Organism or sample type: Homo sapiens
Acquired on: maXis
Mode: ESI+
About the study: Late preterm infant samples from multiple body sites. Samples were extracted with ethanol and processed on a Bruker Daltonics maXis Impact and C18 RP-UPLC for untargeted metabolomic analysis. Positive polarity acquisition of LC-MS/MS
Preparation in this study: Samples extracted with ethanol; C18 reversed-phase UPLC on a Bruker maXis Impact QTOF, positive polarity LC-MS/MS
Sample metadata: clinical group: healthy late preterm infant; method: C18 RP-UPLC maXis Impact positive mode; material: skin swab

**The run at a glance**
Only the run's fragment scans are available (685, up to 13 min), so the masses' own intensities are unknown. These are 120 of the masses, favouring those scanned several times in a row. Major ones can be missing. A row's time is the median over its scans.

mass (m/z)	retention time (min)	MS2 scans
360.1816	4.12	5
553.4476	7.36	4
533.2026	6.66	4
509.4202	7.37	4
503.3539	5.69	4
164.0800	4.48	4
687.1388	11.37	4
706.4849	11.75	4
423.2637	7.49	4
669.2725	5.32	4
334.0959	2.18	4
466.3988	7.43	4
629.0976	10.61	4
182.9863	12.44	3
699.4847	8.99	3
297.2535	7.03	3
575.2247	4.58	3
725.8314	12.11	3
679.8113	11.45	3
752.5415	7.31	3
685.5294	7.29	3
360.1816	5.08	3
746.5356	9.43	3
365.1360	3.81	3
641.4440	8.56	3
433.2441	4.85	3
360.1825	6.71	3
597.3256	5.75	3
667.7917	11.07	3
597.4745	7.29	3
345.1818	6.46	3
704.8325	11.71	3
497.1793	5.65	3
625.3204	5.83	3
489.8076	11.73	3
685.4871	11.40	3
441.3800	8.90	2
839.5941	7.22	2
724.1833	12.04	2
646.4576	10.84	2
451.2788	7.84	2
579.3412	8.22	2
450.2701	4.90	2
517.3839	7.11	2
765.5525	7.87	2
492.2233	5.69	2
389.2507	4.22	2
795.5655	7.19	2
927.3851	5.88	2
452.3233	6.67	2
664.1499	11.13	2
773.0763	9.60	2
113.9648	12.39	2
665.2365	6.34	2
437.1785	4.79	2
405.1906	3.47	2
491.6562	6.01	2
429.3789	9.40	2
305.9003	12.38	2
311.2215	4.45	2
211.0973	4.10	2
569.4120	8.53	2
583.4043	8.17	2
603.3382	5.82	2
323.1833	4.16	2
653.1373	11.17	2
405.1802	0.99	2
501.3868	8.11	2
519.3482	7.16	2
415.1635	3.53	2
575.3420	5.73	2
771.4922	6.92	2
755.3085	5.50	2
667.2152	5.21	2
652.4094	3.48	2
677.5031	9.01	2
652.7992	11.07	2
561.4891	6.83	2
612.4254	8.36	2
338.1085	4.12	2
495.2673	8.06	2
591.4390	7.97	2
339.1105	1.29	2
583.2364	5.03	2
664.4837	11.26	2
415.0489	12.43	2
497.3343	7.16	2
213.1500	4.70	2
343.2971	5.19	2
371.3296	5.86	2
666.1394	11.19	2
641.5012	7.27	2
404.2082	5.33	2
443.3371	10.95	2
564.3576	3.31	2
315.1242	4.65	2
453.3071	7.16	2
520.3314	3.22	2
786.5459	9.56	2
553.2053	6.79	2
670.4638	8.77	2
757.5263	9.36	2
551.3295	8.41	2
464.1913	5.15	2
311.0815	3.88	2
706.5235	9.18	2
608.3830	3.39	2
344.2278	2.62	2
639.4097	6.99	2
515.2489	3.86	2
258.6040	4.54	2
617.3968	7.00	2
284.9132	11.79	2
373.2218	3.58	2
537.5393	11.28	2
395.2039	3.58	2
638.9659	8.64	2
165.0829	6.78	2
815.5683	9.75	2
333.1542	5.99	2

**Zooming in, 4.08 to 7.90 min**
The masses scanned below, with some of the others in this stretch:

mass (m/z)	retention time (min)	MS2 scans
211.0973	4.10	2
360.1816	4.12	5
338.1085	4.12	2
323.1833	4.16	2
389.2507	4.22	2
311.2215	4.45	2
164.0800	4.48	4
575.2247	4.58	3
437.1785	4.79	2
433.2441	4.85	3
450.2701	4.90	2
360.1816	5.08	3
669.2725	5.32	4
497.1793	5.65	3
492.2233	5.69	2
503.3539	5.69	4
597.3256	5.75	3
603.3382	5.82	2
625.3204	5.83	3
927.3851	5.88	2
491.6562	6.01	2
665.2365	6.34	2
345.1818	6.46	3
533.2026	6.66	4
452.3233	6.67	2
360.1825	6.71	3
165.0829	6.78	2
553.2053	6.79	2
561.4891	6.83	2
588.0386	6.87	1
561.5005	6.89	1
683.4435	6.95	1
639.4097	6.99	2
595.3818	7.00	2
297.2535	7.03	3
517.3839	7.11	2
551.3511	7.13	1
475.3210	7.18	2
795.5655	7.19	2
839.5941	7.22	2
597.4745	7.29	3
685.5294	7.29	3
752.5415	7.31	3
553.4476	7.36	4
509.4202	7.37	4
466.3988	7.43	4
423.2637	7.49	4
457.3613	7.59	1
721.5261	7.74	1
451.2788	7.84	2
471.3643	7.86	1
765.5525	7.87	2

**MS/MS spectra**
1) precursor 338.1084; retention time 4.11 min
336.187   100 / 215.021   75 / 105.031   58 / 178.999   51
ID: Best ion formula, uncertain: C18H18NaO5+. The selected precursor is its M+1 isotope peak.

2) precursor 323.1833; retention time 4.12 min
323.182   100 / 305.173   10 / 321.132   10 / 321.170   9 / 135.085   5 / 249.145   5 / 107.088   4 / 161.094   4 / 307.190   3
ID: Best ion formula, uncertain: C18H27O5+. This scan alone may not settle the call.

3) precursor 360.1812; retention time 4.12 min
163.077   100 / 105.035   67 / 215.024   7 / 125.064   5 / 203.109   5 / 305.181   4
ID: [M+NH4]+ of C20H22O5; best candidate, uncertain: Di(propylene glycol) dibenzoate, CC(COCC(C)OC(=O)c1ccccc1)OC(=O)c1ccccc1. Confidence 0.62.
Ranked candidates for C20H22O5 [M+NH4]+: Di(propylene glycol) dibenzoate, CC(COCC(C)OC(=O)c1ccccc1)OC(=O)c1ccccc1 (62%) | 2-(2-benzoyloxypropoxy)propyl benzoate, CC(COC(=O)c1ccccc1)OCC(C)OC(=O)c1ccccc1 (14%) | 2-(1-benzoyloxypropan-2-yloxy)propyl benzoate, CC(COC(=O)c1ccccc1)OC(C)COC(=O)c1ccccc1 (6%) | 3-(3-benzoyloxypropoxy)propyl benzoate, O=C(OCCCOCCCOC(=O)c1ccccc1)c1ccccc1 (4%) | something else (14%)
Annotated peaks: 105.035 C7H5O+ | 163.077 C10H11O2+ | 203.109 C13H15O2+

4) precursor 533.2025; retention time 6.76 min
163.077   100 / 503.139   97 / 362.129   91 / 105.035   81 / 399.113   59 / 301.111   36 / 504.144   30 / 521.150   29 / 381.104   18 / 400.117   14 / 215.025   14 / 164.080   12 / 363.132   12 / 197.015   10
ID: Best ion formula, uncertain: C26H26FN8O4+. The call may need more than this one scan. Confidence 0.70.
Ranked candidates for C26H25FN8O4 [M+H]+: C#CCN(Cc1cc2c(=O)[nH]c(C)nc2cc1C)c1ccc(C(=O)NC(CCc2nn[nH]n2)C(=O)O)c(F)c1 (50%) | something else (50%)

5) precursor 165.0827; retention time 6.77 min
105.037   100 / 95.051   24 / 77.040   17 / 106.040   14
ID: Best ion formula, uncertain: C10H11O2+. The selected precursor is its M+2 isotope peak.

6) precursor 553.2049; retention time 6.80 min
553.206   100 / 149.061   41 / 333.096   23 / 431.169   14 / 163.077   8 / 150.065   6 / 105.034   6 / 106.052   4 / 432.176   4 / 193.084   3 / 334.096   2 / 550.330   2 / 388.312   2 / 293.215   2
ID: Likely formula C28H34O10 ([M+Na]+, ion C28H34NaO10+). Confidence 0.73.
Ranked candidates for C28H34O10 [M+Na]+: bis[2-(2-benzoyloxyethoxy)ethyl] hexanedioate, O=C(CCCCC(=O)OCCOCCOC(=O)c1ccccc1)OCCOCCOC(=O)c1ccccc1 (7%) | O=C(CCC(=O)OCCOCCOC(=O)c1ccccc1)OCCCOCCCOC(=O)c1ccccc1 (in silico) (4%) | something else (89%)
Annotated peaks: 105.034 C7H5O+ | 149.061 C9H9O2+ | 163.077 C10H11O2+ | 193.084 C9H14NaO3+ | 293.215 C18H29O3+ | 553.206 C28H34NaO10+ precursor

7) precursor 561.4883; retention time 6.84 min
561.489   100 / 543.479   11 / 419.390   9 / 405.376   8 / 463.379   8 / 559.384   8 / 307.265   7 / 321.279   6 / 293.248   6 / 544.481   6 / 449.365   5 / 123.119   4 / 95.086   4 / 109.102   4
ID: Best ion formula, uncertain: C36H65O4+. Confidence 0.78.
Annotated peaks: 95.086 C7H11+ | 109.102 C8H13+ | 293.248 C19H33O2+ | 307.265 C20H35O2+ | 321.279 C21H37O2+ | 405.376 C27H49O2+ | 419.390 C28H51O2+ | 449.365 C28H49O4+ | 463.379 C29H51O4+ | 543.479 C36H63O3+ | 561.489 C36H65O4+ precursor

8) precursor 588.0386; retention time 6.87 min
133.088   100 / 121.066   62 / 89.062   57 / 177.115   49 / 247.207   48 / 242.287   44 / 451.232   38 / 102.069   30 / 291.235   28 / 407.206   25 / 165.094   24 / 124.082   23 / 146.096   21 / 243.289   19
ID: Small ions: 89.062 C4H9O2+. Commonly read as 89.062 (polyethylene glycol unit), though other structures fit.

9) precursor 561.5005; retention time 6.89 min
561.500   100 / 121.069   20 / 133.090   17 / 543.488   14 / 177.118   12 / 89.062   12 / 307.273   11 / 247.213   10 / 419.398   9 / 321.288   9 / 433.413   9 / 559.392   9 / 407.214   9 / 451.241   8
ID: Mass differences fit H2O to 543.488.

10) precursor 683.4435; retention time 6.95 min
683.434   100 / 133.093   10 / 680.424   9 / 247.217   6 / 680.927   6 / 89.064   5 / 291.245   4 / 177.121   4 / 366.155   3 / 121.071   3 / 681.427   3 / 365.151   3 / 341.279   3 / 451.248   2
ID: Best ion formula, uncertain: C35H64NaO11+. This scan alone may not settle the call.

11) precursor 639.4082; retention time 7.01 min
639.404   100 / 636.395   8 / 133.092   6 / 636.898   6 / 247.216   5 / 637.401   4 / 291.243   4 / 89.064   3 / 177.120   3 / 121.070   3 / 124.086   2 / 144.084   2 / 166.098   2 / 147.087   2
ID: Best ion formula, uncertain: C33H60NaO10+. This scan alone may not settle the call.

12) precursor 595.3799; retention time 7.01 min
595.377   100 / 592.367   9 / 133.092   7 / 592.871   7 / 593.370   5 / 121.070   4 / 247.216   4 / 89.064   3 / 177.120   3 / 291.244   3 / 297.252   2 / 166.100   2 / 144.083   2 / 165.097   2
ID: Best ion formula, uncertain: C31H56NaO9+. This scan alone may not settle the call.

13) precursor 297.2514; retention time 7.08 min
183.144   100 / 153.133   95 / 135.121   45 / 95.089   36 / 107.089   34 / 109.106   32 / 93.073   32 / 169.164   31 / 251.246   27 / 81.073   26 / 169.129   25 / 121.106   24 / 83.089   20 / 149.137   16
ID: Mass differences fit CH2O2 to 251.246.

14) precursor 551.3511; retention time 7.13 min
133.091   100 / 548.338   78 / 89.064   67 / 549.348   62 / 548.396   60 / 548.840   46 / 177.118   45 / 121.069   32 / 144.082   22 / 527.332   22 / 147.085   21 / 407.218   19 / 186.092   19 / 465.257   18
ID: Best ion formula, uncertain: C29H52NaO8+. Another ion of the same compound would help confirm this.

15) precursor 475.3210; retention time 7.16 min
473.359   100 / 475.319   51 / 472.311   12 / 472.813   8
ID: Best ion formula, uncertain: C27H43N2O5+. The call may need more than this one scan. Much of the strong signal is not assigned to this ion.

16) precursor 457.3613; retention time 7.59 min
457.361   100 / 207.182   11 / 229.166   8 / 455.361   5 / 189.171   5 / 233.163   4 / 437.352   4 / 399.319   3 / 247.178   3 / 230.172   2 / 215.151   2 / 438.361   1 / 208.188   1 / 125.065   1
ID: Mass differences fit HF to 437.352.

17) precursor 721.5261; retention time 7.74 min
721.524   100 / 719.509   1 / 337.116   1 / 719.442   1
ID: Best ion formula, uncertain: C40H74NaO9+. Another ion of the same compound would help confirm this.

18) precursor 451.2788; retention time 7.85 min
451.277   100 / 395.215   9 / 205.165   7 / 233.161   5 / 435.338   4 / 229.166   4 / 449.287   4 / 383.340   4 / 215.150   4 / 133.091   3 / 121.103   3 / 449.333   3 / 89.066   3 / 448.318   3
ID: Mass differences fit C4H8 to 395.215. Small ions: 121.103 C9H13+.

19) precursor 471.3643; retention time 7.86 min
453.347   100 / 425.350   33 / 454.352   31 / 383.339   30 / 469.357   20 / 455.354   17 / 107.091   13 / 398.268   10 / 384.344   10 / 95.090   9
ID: Best ion formula, uncertain: C29H47N2O3+. This scan alone may not settle the call. Confidence 0.59.
Annotated peaks: 398.268 C25H36NO3+ | 425.350 C28H45N2O+ | 453.347 C29H45N2O2+

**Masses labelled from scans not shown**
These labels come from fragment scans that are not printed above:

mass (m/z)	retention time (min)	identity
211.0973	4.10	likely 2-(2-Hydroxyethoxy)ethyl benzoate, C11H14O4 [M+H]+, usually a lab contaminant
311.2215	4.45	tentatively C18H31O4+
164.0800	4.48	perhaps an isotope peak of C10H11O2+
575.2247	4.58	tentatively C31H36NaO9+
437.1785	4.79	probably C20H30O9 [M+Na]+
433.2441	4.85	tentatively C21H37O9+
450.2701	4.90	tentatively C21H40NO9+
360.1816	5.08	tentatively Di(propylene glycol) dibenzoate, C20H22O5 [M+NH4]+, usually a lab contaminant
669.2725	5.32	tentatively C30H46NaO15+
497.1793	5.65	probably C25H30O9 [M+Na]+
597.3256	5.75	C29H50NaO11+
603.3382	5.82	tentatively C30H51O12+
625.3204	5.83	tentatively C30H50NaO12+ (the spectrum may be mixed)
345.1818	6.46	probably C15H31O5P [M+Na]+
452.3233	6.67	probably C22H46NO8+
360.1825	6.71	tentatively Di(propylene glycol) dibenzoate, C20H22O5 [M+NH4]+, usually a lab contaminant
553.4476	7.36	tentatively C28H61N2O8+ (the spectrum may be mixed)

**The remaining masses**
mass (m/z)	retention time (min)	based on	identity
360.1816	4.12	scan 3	tentatively Di(propylene glycol) dibenzoate, C20H22O5 [M+NH4]+, usually a lab contaminant
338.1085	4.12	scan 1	perhaps an isotope peak of C18H18NaO5+
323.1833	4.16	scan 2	tentatively C18H27O5+
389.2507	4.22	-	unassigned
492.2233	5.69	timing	probably [M+NH4]+ of the molecule that gives 497.1793 (C25H30O9)
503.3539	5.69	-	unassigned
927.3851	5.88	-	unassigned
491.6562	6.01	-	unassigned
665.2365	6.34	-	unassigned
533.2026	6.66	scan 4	tentatively C26H26FN8O4+
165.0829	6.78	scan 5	perhaps an isotope peak of C10H11O2+
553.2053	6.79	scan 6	probably C28H34O10 [M+Na]+
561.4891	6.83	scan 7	tentatively C36H65O4+
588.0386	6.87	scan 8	unassigned
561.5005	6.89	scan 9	unassigned
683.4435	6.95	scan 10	tentatively C35H64NaO11+, in a PEG-type series, so probably a contaminant
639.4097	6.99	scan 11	tentatively C33H60NaO10+
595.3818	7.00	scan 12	tentatively C31H56NaO9+
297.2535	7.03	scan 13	unassigned
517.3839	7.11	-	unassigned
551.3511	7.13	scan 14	tentatively C29H52NaO8+
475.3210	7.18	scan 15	tentatively C27H43N2O5+ (the spectrum may be mixed)
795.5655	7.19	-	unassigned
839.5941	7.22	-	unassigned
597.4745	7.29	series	likely a PEG-type polymer or detergent, in a series with steps of C2H4O
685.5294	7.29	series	likely a PEG-type polymer or detergent, in a series with steps of C2H4O
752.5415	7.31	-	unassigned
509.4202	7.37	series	likely a PEG-type polymer or detergent, in a series with steps of C2H4O
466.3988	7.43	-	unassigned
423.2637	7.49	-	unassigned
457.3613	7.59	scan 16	unassigned
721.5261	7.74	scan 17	tentatively C40H74NaO9+
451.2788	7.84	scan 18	unassigned
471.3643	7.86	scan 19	tentatively C29H47N2O3+
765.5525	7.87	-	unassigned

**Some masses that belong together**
- At 5.65 min, 2 masses probably come from one molecule, C25H30O9: 497.1793 [M+Na]+ and 492.2233 [M+NH4]+.